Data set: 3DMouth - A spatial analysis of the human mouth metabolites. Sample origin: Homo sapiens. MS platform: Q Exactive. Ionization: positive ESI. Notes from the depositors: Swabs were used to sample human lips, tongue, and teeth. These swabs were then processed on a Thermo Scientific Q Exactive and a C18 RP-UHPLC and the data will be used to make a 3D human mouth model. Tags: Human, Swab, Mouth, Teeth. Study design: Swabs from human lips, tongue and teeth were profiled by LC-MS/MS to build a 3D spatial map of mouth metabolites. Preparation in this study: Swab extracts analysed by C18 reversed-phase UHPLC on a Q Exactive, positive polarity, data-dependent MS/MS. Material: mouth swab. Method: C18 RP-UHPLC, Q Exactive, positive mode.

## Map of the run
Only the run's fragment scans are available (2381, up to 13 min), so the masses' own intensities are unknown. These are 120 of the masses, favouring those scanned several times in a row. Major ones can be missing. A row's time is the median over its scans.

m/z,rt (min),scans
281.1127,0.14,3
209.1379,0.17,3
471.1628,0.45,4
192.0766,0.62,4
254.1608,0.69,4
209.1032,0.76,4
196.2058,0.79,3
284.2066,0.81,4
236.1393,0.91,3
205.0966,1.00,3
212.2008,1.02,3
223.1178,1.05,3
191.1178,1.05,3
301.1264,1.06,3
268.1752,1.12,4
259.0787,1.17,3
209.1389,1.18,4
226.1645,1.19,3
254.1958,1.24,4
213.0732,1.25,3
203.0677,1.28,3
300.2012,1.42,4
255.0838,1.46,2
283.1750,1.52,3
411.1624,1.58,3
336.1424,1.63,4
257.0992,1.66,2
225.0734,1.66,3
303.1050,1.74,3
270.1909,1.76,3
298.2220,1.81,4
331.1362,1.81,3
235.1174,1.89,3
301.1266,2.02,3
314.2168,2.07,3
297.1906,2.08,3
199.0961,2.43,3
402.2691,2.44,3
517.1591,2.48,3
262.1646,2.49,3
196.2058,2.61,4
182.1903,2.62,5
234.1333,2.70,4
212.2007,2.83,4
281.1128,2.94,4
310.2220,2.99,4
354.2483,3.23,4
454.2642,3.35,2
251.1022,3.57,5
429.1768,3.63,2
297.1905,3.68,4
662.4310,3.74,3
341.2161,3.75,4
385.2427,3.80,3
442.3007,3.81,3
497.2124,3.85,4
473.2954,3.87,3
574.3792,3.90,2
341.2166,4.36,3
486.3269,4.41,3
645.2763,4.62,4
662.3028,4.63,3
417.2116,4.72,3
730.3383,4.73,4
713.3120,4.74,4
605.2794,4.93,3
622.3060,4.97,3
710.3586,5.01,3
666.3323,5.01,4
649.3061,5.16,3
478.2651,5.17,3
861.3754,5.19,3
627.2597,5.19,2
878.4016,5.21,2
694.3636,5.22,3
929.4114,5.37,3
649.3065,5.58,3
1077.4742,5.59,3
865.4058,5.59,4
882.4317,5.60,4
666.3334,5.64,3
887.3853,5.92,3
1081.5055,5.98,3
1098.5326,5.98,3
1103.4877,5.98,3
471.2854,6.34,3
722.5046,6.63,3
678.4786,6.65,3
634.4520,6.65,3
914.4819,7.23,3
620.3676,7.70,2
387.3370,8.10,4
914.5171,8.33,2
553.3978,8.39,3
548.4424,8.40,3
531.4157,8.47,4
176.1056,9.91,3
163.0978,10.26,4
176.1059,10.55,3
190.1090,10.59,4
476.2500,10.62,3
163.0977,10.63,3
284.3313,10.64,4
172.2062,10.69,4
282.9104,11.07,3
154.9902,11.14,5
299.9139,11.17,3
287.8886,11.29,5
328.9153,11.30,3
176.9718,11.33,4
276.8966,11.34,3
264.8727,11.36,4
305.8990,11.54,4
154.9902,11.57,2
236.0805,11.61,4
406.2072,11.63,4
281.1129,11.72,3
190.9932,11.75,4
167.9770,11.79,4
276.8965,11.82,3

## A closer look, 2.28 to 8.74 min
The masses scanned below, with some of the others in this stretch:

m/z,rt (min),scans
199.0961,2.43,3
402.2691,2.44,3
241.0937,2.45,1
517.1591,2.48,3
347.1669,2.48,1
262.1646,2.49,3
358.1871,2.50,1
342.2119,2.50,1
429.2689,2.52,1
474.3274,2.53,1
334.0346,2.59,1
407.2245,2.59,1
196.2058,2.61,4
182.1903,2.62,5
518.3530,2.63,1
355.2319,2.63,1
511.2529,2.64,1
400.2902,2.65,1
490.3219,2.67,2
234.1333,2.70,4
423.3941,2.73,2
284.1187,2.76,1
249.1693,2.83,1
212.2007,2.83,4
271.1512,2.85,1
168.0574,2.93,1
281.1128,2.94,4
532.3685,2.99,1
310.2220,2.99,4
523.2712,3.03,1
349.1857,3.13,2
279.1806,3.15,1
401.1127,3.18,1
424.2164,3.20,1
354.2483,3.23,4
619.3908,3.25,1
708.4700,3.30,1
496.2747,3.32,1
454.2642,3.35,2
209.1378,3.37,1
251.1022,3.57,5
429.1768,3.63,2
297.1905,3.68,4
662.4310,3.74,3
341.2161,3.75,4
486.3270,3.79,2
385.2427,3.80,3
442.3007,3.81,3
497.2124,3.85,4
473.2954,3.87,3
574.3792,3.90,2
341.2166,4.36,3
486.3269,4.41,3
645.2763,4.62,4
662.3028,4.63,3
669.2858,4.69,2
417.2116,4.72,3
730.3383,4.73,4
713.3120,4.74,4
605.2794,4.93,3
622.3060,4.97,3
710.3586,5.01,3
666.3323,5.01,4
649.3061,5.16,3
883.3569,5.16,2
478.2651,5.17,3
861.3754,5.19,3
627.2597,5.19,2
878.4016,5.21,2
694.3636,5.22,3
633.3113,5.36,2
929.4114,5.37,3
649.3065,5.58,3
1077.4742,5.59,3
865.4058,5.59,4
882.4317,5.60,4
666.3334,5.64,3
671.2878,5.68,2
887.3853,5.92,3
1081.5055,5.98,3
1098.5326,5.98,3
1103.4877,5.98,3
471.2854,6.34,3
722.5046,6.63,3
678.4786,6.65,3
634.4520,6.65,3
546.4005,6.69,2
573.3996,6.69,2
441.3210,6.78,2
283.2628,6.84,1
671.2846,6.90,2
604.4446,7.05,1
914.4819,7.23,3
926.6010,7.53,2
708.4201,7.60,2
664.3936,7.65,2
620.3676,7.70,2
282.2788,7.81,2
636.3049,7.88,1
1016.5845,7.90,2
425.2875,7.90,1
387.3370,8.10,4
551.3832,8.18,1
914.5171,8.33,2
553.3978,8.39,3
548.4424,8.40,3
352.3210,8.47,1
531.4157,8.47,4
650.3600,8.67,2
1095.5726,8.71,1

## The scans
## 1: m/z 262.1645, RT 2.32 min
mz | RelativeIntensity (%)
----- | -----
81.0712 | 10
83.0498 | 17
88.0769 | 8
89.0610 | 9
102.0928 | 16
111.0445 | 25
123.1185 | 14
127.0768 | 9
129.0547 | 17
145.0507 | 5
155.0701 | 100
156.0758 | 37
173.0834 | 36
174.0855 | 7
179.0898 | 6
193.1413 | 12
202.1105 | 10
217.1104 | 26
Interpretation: Best ion formula, uncertain: C12H24NO5+. A better scan would help confirm this. Much of the strong signal is not assigned to this ion.

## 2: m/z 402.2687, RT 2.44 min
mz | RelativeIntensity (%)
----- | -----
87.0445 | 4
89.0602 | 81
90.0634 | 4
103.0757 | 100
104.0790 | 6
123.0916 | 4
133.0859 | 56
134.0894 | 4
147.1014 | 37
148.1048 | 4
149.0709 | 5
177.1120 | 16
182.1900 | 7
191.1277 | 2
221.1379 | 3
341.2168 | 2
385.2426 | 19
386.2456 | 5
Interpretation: Likely COCCOCCOCCOCCOCCOCCOCCOCCO (C17H36O9, [M+NH4]+). Likely class: Organooxygen compounds.
Possible structures for C17H36O9 [M+NH4]+ (probability): 77% COCCOCCOCCOCCOCCOCCOCCOCCO; 23% something else
Peak assignments: 89.0602 = C4H9O2+; 103.0757 = C5H11O2+ (*CCOCCOC); 147.1014 = C7H15O3+ (*CCOCCOCCOC); 177.1120 = C8H17O4+; 182.1900 = C12H24N+; 385.2426 = C17H37O9+

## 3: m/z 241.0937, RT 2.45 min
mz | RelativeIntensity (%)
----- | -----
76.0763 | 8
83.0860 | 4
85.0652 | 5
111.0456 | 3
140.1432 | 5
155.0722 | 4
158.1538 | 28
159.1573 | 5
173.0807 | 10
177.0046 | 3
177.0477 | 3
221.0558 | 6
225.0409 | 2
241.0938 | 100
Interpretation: By mass alone: 83.0860 C6H11+, 76.0763 C3H10NO+. No formula scored well. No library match.

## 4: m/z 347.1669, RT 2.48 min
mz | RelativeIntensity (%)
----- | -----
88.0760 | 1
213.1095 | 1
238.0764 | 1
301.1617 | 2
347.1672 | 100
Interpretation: Likely formula C14H28O8 ([M+Na]+, ion C14H28NaO8+). This ion alone may not settle the call.
Peak assignments: 213.1095 = C9H18NaO4+; 301.1617 = C13H26NaO6+; 347.1672 = C14H28NaO8+ (precursor)

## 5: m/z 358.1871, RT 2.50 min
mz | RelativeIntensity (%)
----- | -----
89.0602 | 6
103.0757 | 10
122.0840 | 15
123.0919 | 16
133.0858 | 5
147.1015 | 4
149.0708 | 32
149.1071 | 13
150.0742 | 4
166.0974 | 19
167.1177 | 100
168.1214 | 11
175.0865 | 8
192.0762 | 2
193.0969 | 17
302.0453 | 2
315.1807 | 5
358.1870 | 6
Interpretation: Likely formula C18H23N5O3 ([M+H]+, ion C18H24N5O3+).
Peak assignments: 103.0757 = C5H11O2+; 122.0840 = C7H10N2+•; 123.0919 = C7H11N2+; 149.0708 = C8H9N2O+; 149.1071 = C9H13N2+; 166.0974 = C8H12N3O+; 167.1177 = C9H15N2O+; 175.0865 = C10H11N2O+; 193.0969 = C10H13N2O2+; 315.1807 = C17H23N4O2+; 358.1870 = C18H24N5O3+ (precursor)

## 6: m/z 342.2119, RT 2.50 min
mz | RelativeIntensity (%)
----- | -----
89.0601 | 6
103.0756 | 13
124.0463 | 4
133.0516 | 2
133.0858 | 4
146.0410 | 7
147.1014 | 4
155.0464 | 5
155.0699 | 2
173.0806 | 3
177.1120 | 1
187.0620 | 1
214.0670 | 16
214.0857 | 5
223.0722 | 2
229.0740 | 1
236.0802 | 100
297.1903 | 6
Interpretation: Comes out with scan 4, and the two masses fit one molecule, C14H28O8, as [M+Na]+ there and [M+NH4]+ here. So this ion is probably C14H32NO8+.

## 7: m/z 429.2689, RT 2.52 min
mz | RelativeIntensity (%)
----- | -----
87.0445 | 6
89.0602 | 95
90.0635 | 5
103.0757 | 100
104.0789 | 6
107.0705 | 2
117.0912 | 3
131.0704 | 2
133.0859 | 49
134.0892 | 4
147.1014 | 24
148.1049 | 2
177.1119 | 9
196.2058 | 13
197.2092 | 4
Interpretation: Likely nonaethylene glycol monomethyl ether, COCCOCCOCCOCCOCCOCCOCCOCCOCCO (C19H40O10, [M+H]+). Likely class: Organooxygen compounds.
Possible structures for C19H40O10 [M+H]+ (probability): 76% nonaethylene glycol monomethyl ether, COCCOCCOCCOCCOCCOCCOCCOCCOCCO; 24% something else
Peak assignments: 87.0445 = C4H7O2+; 89.0602 = C4H9O2+; 103.0757 = C5H11O2+ (*CCOCCOC); 147.1014 = C7H15O3+ (*CCOCCOCCOC); 177.1119 = C8H17O4+

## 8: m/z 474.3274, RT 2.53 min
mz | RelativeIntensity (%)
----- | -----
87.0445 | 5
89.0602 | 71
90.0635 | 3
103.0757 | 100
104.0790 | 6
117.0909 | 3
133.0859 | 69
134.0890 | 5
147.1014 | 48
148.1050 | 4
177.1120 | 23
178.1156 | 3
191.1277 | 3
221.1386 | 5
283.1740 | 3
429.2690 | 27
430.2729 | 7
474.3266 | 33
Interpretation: Likely formula C21H44O10 ([M+NH4]+, ion C21H48NO10+). Likely class: Organooxygen compounds. A better scan would help confirm this.
Peak assignments: 87.0445 = C4H7O2+; 89.0602 = C4H9O2+; 103.0757 = C5H11O2+; 147.1014 = C7H15O3+; 177.1120 = C8H17O4+; 221.1386 = C10H21O5+; 429.2690 = C19H41O10+; 474.3266 = C21H48NO10+ (precursor)

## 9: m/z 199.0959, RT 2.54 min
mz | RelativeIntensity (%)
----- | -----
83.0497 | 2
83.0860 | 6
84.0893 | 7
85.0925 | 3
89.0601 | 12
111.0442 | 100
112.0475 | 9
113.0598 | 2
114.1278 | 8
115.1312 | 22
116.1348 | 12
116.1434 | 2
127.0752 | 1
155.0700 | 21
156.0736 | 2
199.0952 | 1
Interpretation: Best ion formula, uncertain: C10H15O4+.
Peak assignments: 83.0860 = C6H11+; 89.0601 = C4H9O2+; 111.0442 = C6H7O2+; 199.0952 = C10H15O4+ (precursor)

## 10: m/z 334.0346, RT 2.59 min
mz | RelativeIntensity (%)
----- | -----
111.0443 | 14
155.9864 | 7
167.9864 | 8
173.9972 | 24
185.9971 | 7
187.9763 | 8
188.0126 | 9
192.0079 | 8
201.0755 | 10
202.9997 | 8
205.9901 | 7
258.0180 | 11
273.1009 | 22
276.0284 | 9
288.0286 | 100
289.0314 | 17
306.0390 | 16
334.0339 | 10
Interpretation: Reads as iron adduct ion (FeC11H18O8+). A better scan would help confirm this.

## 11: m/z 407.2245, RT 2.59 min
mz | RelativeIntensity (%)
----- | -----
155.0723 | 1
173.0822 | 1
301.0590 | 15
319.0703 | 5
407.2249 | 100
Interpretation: Best ion formula, uncertain: C17H36NaO9+. This ion alone may not settle the call.

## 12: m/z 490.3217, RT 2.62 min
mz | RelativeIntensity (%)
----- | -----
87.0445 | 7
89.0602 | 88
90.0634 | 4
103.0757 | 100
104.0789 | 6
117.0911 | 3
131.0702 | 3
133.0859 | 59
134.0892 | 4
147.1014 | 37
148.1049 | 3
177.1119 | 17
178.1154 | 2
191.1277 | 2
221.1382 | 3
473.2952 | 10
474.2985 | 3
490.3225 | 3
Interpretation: Likely COCCOCCOCCOCCOCCOCCOCCOCCOCCOCCO (C21H44O11, [M+NH4]+).
Possible structures for C21H44O11 [M+NH4]+ (probability): 75% COCCOCCOCCOCCOCCOCCOCCOCCOCCOCCO; 25% something else
Peak assignments: 87.0445 = C4H7O2+; 89.0602 = C4H9O2+; 103.0757 = C5H11O2+ (*CCOCCOC); 147.1014 = C7H15O3+ (*CCOCCOCCOC); 177.1119 = C8H17O4+; 473.2952 = C21H45O11+; 490.3225 = C21H48NO11+ (precursor)

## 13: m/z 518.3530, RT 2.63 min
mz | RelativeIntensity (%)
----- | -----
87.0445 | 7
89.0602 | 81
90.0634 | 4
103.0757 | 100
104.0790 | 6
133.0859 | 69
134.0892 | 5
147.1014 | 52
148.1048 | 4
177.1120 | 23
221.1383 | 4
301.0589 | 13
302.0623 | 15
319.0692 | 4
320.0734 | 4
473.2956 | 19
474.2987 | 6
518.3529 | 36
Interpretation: Neutral losses: C2H7N to 473.2956. By mass alone: 89.0602 C4H9O2+, 87.0445 C4H7O2+. Commonly read as 89.0602 (polyethylene glycol unit), though other structures fit. Tentative formulas, best first: C27H52NO6S+ 0.09. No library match.

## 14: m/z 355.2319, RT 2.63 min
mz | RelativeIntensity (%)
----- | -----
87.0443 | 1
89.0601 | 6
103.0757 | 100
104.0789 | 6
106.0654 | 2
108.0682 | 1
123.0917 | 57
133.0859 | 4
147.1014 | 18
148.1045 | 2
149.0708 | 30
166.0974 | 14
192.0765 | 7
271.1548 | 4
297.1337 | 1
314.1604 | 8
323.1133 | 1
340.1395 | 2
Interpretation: Tentatively COCCOCCOCCOCCOCCOCCOCCOC (C16H34O8, [M+H]+).
Possible structures for C16H34O8 [M+H]+ (probability): 67% COCCOCCOCCOCCOCCOCCOCCOC; 33% something else
Peak assignments: 89.0601 = C4H9O2+; 103.0757 = C5H11O2+; 147.1014 = C7H15O3+

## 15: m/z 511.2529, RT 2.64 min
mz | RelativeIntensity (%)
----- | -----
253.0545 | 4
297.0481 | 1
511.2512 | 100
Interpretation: Comes out with scan 12, and the two masses fit one molecule, C21H44O11, as [M+NH4]+ there and [M+K]+ here. That would make the ion C21H44KO11+.
Peak assignments: 253.0545 = C8H13O9+; 511.2512 = C21H44KO11+ (precursor)

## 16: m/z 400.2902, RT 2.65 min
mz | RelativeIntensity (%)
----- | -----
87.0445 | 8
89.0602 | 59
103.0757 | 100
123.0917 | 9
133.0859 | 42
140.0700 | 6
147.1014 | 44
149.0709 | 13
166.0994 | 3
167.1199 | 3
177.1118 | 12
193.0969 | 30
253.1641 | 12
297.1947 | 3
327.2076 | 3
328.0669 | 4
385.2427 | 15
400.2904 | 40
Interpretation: By mass alone: 123.0917 C7H11N2+, 89.0602 C4H9O2+, 87.0445 C4H7O2+. Commonly read as 89.0602 (polyethylene glycol unit), though other structures fit. No formula scored well. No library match.

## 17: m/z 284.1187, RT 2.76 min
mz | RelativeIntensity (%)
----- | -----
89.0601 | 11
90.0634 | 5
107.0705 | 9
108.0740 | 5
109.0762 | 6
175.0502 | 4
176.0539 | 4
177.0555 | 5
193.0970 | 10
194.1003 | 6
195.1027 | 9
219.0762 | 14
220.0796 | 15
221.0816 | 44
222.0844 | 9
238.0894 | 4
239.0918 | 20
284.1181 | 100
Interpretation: By mass alone: 109.0762 C6H9N2+, 89.0601 C4H9O2+. Commonly read as 89.0601 (polyethylene glycol unit), though other structures fit. No formula scored well. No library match.

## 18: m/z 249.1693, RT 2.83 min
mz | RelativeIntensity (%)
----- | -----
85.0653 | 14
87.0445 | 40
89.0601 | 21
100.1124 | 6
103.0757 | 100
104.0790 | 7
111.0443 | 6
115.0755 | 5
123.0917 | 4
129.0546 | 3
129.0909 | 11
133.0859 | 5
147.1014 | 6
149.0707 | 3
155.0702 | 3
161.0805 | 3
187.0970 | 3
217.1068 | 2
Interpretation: Likely formula C12H24O5 ([M+H]+, ion C12H25O5+).
Peak assignments: 85.0653 = C5H9O+; 87.0445 = C4H7O2+; 89.0601 = C4H9O2+; 103.0757 = C5H11O2+; 111.0443 = C6H7O2+; 115.0755 = C6H11O2+; 129.0909 = C7H13O2+; 147.1014 = C7H15O3+

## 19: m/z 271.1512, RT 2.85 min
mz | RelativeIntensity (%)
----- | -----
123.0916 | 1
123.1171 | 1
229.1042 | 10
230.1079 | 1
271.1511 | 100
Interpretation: Appears at about the same time as scan 18, and together they fit one molecule, C12H24O5, as [M+H]+ there and [M+Na]+ here. The ion is then C12H24NaO5+.
Peak assignments: 123.1171 = C9H15+; 229.1042 = C9H18NaO5+; 271.1511 = C12H24NaO5+ (precursor)

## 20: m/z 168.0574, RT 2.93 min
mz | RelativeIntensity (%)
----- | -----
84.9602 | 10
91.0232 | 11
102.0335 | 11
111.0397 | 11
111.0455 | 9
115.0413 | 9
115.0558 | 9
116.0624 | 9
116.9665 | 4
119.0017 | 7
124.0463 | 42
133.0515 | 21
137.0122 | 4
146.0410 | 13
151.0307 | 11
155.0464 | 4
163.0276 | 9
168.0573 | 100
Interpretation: Best ion formula, uncertain: C9H11ClN+. Possibly formed in the source. Much of the strong signal is not assigned to this ion.

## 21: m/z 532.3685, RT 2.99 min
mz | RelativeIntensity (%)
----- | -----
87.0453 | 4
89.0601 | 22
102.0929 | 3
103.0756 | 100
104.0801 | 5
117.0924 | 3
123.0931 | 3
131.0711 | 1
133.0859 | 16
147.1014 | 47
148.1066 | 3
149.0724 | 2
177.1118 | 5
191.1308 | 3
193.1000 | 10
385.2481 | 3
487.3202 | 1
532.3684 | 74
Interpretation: Best ion formula, uncertain: C24H54NO11+.
Possible structures for C24H50O11 [M+NH4]+ (probability): 38% COCCOCCOCCOCCOCCOCCOCCOCCOCCOCCOC(C)C; 62% something else
Peak assignments: 89.0601 = C4H9O2+; 103.0756 = C5H11O2+; 147.1014 = C7H15O3+; 177.1118 = C8H17O4+; 532.3684 = C24H54NO11+ (precursor)

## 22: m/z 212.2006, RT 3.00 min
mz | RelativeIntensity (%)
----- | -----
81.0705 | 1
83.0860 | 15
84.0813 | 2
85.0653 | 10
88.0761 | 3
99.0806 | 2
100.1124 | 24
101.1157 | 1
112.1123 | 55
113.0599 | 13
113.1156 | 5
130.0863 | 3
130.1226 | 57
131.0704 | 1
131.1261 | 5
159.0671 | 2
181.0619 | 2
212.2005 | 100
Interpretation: Likely formula C13H25NO ([M+H]+, ion C13H26NO+).
Peak assignments: 83.0860 = C6H11+; 85.0653 = C5H9O+; 88.0761 = C4H10NO+; 100.1124 = C6H14N+; 112.1123 = C7H14N+; 130.1226 = C7H16NO+; 212.2005 = C13H26NO+ (precursor)

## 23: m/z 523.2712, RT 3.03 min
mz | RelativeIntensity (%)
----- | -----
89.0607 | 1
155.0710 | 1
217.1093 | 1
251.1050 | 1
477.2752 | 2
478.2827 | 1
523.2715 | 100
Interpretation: Composition C22H44NaO12+; not identified further. This ion alone may not settle the call.

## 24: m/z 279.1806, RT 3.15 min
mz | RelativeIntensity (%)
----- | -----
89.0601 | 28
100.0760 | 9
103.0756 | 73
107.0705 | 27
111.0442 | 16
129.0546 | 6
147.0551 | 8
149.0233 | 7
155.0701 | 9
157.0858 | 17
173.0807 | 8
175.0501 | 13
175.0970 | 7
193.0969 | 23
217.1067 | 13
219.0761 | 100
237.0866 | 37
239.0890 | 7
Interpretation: Best ion formula, uncertain: C13H27O6+. This ion alone may not settle the call. Much of the strong signal is not assigned to this ion.

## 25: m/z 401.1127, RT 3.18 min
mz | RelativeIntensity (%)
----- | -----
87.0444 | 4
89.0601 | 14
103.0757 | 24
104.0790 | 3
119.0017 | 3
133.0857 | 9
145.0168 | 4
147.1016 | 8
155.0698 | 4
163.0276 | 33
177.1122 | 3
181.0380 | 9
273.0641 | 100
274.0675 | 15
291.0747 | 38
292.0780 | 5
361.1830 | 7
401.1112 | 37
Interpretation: By mass alone: 89.0601 C4H9O2+. Tentative formulas, best first: C15H21N4O7S+ 0.09. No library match.

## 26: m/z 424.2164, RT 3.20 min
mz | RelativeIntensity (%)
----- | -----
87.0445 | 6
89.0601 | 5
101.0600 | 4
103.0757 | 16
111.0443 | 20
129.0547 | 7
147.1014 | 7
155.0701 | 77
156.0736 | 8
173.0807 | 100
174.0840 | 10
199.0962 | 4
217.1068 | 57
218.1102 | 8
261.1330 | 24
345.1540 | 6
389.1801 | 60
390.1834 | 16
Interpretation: Likely formula C18H30O10 ([M+NH4]+, ion C18H34NO10+).
Possible structures for C18H30O10 [M+NH4]+ (probability): 13% O=C(O)CCCCC(=O)OCCOCCOCCOC(=O)CCCCC(=O)O; 87% something else
Peak assignments: 87.0445 = C4H7O2+; 89.0601 = C4H9O2+; 101.0600 = C5H9O2+; 103.0757 = C5H11O2+; 111.0443 = C6H7O2+; 129.0547 = C6H9O3+; 147.1014 = C7H15O3+; 173.0807 = C8H13O4+; 199.0962 = C10H15O4+; 217.1068 = C10H17O5+; 261.1330 = C12H21O6+; 345.1540 = C16H25O8+; 389.1801 = C18H29O9+

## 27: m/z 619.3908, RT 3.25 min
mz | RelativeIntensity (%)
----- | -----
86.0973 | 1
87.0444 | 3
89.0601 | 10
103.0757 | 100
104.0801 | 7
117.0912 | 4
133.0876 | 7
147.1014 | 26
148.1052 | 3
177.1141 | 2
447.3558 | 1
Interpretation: Tentatively COCCOCCOCCOCCOCCOCCOCCOCCOCCOCCOCCOCCOCCOC (C28H58O14, [M+H]+).
Possible structures for C28H58O14 [M+H]+ (probability): 60% COCCOCCOCCOCCOCCOCCOCCOCCOCCOCCOCCOCCOCCOC; 40% something else
Peak assignments: 89.0601 = C4H9O2+; 103.0757 = C5H11O2+; 147.1014 = C7H15O3+

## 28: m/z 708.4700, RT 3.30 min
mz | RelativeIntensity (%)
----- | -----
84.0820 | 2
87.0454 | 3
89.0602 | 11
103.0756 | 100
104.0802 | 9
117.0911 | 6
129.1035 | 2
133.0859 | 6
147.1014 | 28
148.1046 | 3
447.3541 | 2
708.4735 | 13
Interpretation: Best ion formula, uncertain: C32H70NO15+.
Possible structures for C32H66O15 [M+NH4]+ (probability): 5% COCCOCCOCCOCCOCCOCCOCCOCCOCCOCCOCCOCCOCCOCCOC(C)C (in silico); 4% COCCOCCOCCOCCOCC(C)(COCCOCCOCCOCCOC)COCCOCCOCCOCCOC; 4% CCCOCCOCCOCCOCCOCCOCCOCCOCCOCCOCCOCCOCCOCCOCCOC (in silico); 87% something else
Peak assignments: 89.0602 = C4H9O2+; 103.0756 = C5H11O2+; 117.0911 = C6H13O2+; 147.1014 = C7H15O3+; 708.4735 = C32H70NO15+ (precursor)

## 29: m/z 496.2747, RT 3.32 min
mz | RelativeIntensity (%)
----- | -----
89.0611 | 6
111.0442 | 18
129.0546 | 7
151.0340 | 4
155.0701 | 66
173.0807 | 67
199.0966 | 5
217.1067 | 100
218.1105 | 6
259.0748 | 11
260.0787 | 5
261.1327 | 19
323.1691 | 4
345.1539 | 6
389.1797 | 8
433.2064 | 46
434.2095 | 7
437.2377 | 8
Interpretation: Likely formula C22H38O11 ([M+NH4]+, ion C22H42NO11+).
Peak assignments: 111.0442 = C6H7O2+; 129.0546 = C6H9O3+; 173.0807 = C8H13O4+; 199.0966 = C10H15O4+; 217.1067 = C10H17O5+; 259.0748 = C18H11O2+; 261.1327 = C12H21O6+; 323.1691 = C14H27O8+; 433.2064 = C20H33O10+; 437.2377 = C20H37O10+

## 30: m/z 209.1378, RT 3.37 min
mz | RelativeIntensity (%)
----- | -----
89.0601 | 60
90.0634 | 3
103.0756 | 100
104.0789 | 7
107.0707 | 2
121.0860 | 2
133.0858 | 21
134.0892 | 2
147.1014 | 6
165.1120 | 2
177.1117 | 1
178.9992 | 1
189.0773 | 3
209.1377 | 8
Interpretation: Tentatively COCCOCCOCCOCCO or a related isomer (C9H20O5, [M+H]+).
Possible structures for C9H20O5 [M+H]+ (probability): 50% COCCOCCOCCOCCO; 50% something else
Peak assignments: 89.0601 = C4H9O2+; 103.0756 = C5H11O2+; 147.1014 = C7H15O3+; 209.1377 = C9H21O5+ (precursor)

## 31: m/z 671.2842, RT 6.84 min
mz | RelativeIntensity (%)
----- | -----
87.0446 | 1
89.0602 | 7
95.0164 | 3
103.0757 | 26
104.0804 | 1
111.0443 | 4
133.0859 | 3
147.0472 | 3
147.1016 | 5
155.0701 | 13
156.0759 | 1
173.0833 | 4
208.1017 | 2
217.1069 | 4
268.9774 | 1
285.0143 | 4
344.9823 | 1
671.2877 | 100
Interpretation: By mass alone: 89.0602 C4H9O2+, 87.0446 C4H7O2+. Commonly read as 89.0602 (polyethylene glycol unit), though other structures fit. No formula scored well. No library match.

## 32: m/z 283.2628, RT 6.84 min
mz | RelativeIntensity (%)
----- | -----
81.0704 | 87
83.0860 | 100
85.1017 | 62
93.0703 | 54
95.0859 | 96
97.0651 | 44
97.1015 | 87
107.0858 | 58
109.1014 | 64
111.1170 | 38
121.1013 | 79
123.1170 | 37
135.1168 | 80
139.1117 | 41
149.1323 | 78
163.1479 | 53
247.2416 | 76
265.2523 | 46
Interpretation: Likely formula C18H34O2 ([M+H]+, ion C18H35O2+). Likely class: Fatty Acyls.
Peak assignments: 81.0704 = C6H9+; 83.0860 = C6H11+; 85.1017 = C6H13+; 93.0703 = C7H9+; 95.0859 = C7H11+; 97.0651 = C6H9O+; 97.1015 = C7H13+; 107.0858 = C8H11+; 109.1014 = C8H13+; 111.1170 = C8H15+; 121.1013 = C9H13+; 123.1170 = C9H15+; 135.1168 = C10H15+; 139.1117 = C9H15O+; 149.1323 = C11H17+; 247.2416 = C18H31+; 265.2523 = C18H33O+

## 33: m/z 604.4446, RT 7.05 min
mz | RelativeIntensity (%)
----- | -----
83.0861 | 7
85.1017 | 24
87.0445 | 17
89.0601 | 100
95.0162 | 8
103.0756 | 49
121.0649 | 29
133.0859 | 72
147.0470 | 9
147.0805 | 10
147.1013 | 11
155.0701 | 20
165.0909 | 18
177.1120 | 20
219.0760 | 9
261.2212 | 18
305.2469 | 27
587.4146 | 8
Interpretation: Likely formula C32H58O9 ([M+NH4]+, ion C32H62NO9+).
Peak assignments: 83.0861 = C6H11+; 85.1017 = C6H13+; 87.0445 = C4H7O2+; 103.0756 = C5H11O2+; 121.0649 = C8H9O+; 147.0805 = C10H11O+; 147.1013 = C7H15O3+; 165.0909 = C10H13O2+; 261.2212 = C18H29O+; 305.2469 = C20H33O2+; 587.4146 = C32H59O9+

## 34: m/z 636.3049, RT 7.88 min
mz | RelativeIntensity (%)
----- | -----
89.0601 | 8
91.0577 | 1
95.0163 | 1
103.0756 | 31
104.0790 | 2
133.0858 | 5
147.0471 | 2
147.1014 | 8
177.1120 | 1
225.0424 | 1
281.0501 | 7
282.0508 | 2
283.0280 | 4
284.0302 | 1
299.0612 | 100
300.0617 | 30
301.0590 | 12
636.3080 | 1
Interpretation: Likely siloxane background ion.

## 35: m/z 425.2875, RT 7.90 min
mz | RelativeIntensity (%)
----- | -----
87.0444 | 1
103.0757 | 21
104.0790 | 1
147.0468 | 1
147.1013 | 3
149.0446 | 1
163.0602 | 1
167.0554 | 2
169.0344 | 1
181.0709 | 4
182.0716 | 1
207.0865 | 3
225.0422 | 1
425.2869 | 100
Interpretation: [M+Na]+ of C22H42O6; probably Span 40, CCCCCCCCCCCCCCCC(=O)OCC(O)C1OCC(O)C1O or a near isomer. A better scan would help confirm this.
Possible structures for C22H42O6 [M+Na]+ (probability): 34% Span 40, CCCCCCCCCCCCCCCC(=O)OCC(O)C1OCC(O)C1O; 66% something else
Peak assignments: 103.0757 = C5H11O2+; 147.1013 = C7H15O3+; 163.0602 = C6H11O5+; 167.0554 = C5H11O6+; 181.0709 = C6H13O6+; 207.0865 = C8H15O6+; 425.2869 = C22H42NaO6+ (precursor)

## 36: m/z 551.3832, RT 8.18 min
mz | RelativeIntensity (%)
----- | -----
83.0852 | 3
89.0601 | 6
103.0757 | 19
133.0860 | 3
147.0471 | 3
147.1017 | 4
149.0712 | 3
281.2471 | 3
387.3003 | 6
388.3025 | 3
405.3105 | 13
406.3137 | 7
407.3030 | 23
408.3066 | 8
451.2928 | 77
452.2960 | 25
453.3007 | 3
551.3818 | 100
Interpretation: Best ion formula, uncertain: C32H52N2NaO4+. This ion alone may not settle the call.
Peak assignments: 83.0852 = C6H11+; 103.0757 = C5H11O2+; 147.1017 = C7H15O3+; 406.3137 = C28H40NO+; 407.3030 = C25H40N2NaO+; 451.2928 = C26H40N2NaO3+; 551.3818 = C32H52N2NaO4+ (precursor)

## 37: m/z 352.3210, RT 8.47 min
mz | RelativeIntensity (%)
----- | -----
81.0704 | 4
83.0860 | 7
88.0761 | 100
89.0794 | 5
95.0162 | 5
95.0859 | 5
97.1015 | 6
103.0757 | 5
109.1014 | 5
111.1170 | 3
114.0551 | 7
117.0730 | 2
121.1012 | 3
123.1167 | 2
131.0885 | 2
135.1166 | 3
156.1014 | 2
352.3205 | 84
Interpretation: Tentatively 1-morpholin-4-yloctadec-9-en-1-one, CCCCCCCCC=CCCCCCCCC(=O)N1CCOCC1 or a related isomer (C22H41NO2, [M+H]+).
Peak assignments: 81.0704 = C6H9+; 83.0860 = C6H11+; 88.0761 = C4H10NO+; 95.0859 = C7H11+; 97.1015 = C7H13+; 103.0757 = C5H11O2+; 109.1014 = C8H13+; 114.0551 = C5H8NO2+; 352.3205 = C22H42NO2+ (precursor)

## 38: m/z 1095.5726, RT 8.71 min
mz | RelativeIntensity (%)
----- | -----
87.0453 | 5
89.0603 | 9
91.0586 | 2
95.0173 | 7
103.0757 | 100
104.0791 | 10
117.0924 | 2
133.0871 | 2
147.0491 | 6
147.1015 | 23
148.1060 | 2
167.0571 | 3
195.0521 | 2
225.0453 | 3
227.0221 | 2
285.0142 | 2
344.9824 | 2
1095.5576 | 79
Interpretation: By mass alone: 89.0603 C4H9O2+, 87.0453 C4H7O2+. No formula scored well. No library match.

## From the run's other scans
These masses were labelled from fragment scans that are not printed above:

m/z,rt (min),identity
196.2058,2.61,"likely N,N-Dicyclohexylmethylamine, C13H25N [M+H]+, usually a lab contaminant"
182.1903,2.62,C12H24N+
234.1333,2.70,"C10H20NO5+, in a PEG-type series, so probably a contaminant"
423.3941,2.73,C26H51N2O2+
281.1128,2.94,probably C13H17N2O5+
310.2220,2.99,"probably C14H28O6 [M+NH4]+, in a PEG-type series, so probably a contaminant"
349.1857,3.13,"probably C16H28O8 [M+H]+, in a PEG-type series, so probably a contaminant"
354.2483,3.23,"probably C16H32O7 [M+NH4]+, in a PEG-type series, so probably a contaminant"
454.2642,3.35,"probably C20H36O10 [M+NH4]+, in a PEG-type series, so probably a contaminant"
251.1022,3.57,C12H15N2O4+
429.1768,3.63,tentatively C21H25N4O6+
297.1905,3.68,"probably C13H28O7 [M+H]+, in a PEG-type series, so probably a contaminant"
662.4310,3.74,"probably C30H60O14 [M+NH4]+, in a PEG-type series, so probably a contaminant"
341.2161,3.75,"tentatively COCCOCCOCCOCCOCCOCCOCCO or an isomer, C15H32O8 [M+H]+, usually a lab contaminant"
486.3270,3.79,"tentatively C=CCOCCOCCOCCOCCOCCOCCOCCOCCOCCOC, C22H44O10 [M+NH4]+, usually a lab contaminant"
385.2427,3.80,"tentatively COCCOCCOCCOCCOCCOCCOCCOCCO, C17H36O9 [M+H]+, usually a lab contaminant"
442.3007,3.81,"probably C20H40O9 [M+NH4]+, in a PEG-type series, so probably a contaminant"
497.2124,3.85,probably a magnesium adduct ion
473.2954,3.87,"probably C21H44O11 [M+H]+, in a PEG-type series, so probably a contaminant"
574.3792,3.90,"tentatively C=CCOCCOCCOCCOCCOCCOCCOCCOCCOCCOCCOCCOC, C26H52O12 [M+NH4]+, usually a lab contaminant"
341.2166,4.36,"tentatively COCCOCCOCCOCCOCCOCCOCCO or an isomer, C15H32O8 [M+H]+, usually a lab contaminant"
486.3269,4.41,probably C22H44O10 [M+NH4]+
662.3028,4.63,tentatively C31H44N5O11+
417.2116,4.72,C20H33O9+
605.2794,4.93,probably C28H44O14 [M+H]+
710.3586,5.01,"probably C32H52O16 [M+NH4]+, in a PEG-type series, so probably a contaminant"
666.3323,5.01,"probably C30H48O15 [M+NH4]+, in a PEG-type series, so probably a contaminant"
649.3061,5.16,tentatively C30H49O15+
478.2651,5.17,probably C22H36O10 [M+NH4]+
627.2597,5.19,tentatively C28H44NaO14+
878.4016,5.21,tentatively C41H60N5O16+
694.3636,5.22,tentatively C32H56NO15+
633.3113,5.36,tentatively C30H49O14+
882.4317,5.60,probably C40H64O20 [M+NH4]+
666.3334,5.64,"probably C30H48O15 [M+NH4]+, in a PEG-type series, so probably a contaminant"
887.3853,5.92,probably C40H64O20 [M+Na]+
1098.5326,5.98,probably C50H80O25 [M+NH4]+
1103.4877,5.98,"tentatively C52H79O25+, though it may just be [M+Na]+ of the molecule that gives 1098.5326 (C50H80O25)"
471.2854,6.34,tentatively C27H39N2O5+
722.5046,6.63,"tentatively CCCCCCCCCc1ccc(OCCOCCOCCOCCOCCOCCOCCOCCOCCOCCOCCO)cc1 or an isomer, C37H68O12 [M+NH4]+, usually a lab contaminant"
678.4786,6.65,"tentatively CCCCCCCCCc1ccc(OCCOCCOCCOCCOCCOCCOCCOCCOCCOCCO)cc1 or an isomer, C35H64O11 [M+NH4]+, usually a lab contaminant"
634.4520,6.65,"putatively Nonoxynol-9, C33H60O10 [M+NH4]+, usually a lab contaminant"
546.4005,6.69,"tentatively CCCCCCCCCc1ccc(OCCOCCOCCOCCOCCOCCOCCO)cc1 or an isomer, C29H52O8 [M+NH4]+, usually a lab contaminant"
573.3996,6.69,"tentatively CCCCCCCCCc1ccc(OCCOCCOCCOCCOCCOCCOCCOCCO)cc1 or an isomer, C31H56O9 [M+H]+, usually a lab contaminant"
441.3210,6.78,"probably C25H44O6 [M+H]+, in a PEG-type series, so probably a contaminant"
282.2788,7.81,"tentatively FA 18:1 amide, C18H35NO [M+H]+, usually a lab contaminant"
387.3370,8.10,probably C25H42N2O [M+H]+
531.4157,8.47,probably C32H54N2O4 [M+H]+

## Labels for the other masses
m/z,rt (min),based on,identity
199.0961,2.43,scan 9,tentatively C10H15O4+
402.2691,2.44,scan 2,"likely COCCOCCOCCOCCOCCOCCOCCOCCO, C17H36O9 [M+NH4]+, usually a lab contaminant"
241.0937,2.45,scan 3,not assigned
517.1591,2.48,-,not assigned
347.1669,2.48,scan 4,probably C14H28O8 [M+Na]+
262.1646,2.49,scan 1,"tentatively C12H24NO5+ (the spectrum may be mixed), in a PEG-type series, so probably a contaminant"
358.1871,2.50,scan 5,probably C18H23N5O3 [M+H]+
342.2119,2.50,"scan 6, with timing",probably [M+NH4]+ of the molecule that gives 347.1669 (C14H28O8)
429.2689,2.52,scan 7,"likely nonaethylene glycol monomethyl ether, C19H40O10 [M+H]+, usually a lab contaminant"
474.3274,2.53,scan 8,"probably C21H44O10 [M+NH4]+, in a PEG-type series, so probably a contaminant"
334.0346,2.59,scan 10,probably an iron adduct ion
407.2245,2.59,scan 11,tentatively C17H36NaO9+
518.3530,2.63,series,"likely an ethoxylated polymer, in a series 44.026 Da apart in neutral mass"
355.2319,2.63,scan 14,"tentatively COCCOCCOCCOCCOCCOCCOCCOC, C16H34O8 [M+H]+, usually a lab contaminant"
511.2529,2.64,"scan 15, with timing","probably [M+K]+ of the molecule that gives 490.3219 (likely COCCOCCOCCOCCOCCOCCOCCOCCOCCOCCO), usually a lab contaminant"
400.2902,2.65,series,"likely an ethoxylated polymer, in a series 44.026 Da apart in neutral mass"
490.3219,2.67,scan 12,"likely COCCOCCOCCOCCOCCOCCOCCOCCOCCOCCO, C21H44O11 [M+NH4]+, usually a lab contaminant"
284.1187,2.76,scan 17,not assigned
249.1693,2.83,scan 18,"probably C12H24O5 [M+H]+, in a PEG-type series, so probably a contaminant"
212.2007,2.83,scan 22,probably C13H25NO [M+H]+
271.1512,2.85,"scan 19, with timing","probably [M+Na]+ of the molecule that gives 249.1693 (C12H24O5), in a PEG-type series, so probably a contaminant"
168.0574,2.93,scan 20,tentatively C9H11ClN+ (the spectrum may be mixed)
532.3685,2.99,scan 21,"tentatively C24H54NO11+, in a PEG-type series, so probably a contaminant"
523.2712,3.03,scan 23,probably C22H44NaO12+
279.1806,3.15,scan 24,tentatively C13H27O6+ (the spectrum may be mixed)
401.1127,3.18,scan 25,not assigned
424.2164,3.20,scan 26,probably C18H30O10 [M+NH4]+
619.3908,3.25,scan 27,"tentatively COCCOCCOCCOCCOCCOCCOCCOCCOCCOCCOCCOCCOCCOC, C28H58O14 [M+H]+, usually a lab contaminant"
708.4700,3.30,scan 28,tentatively C32H70NO15+
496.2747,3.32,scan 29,probably C22H38O11 [M+NH4]+
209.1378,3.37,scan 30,"tentatively COCCOCCOCCOCCO or an isomer, C9H20O5 [M+H]+, usually a lab contaminant"
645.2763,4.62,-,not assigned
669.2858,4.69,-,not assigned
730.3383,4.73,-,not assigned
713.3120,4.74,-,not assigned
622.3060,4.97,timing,probably [M+NH4]+ of the molecule that gives 605.2794 (C28H44O14)
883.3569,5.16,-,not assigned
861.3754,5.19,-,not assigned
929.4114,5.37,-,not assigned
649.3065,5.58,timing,"probably [M+H]+ of the molecule that gives 666.3334 (C30H48O15), in a PEG-type series, so probably a contaminant"
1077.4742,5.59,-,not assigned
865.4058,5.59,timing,probably [M+H]+ of the molecule that gives 882.4317 (C40H64O20)
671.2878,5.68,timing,"probably [M+Na]+ of the molecule that gives 666.3334 (C30H48O15), in a PEG-type series, so probably a contaminant"
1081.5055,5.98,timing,probably [M+H]+ of the molecule that gives 1098.5326 (C50H80O25)
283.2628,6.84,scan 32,probably C18H34O2 [M+H]+
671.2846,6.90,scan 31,not assigned
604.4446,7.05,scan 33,probably C32H58O9 [M+NH4]+
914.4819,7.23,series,"likely an ethoxylated polymer, in a series 44.026 Da apart in neutral mass"
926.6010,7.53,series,"likely an ethoxylated polymer, in a series 44.026 Da apart in neutral mass"
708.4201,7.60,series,"likely an ethoxylated polymer, in a series 44.026 Da apart in neutral mass"
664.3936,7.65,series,"likely an ethoxylated polymer, in a series 44.026 Da apart in neutral mass"
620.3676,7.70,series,"likely an ethoxylated polymer, in a series 44.026 Da apart in neutral mass"
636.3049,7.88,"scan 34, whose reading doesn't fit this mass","likely an ethoxylated polymer, in a series 44.026 Da apart in neutral mass"
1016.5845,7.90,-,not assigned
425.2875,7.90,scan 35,"likely Span 40 or an isomer, C22H42O6 [M+Na]+, usually a lab contaminant"
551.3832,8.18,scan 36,tentatively C32H52N2NaO4+
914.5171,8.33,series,"likely an ethoxylated polymer, in a series 44.026 Da apart in neutral mass"
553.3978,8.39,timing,probably [M+Na]+ of the molecule that gives 531.4157 (C32H54N2O4)
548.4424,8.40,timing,probably [M+NH4]+ of the molecule that gives 531.4157 (C32H54N2O4)
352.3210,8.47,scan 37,"tentatively 1-morpholin-4-yloctadec-9-en-1-one or an isomer, C22H41NO2 [M+H]+, usually a lab contaminant"
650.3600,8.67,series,"likely an ethoxylated polymer, in a series 44.026 Da apart in neutral mass"
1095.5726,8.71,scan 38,not assigned

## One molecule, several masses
- At 2.48 min, 2 masses probably come from one molecule, C14H28O8: 347.1669 [M+Na]+ and 342.2119 [M+NH4]+.
- At 2.67 min, 2 masses probably come from one molecule, likely COCCOCCOCCOCCOCCOCCOCCOCCOCCOCCO (C21H44O11), usually a lab contaminant: 490.3219 [M+NH4]+ and 511.2529 [M+K]+.
- At 2.83 min, 2 masses probably come from one molecule, C12H24O5, in a PEG-type series, so probably a contaminant: 249.1693 [M+H]+ and 271.1512 [M+Na]+.
- At 4.93 min, 2 masses probably come from one molecule, C28H44O14: 605.2794 [M+H]+ and 622.3060 [M+NH4]+.
- At 5.60 min, 2 masses probably come from one molecule, C40H64O20: 882.4317 [M+NH4]+ and 865.4058 [M+H]+.
- At 5.64 min, 3 masses probably come from one molecule, C30H48O15, in a PEG-type series, so probably a contaminant: 666.3334 [M+NH4]+, 649.3065 [M+H]+ and 671.2878 [M+Na]+.
- At 5.98 min, 2 masses probably come from one molecule, C50H80O25: 1098.5326 [M+NH4]+ and 1081.5055 [M+H]+.
- At 8.47 min, 3 masses probably come from one molecule, C32H54N2O4: 531.4157 [M+H]+, 553.3978 [M+Na]+ and 548.4424 [M+NH4]+.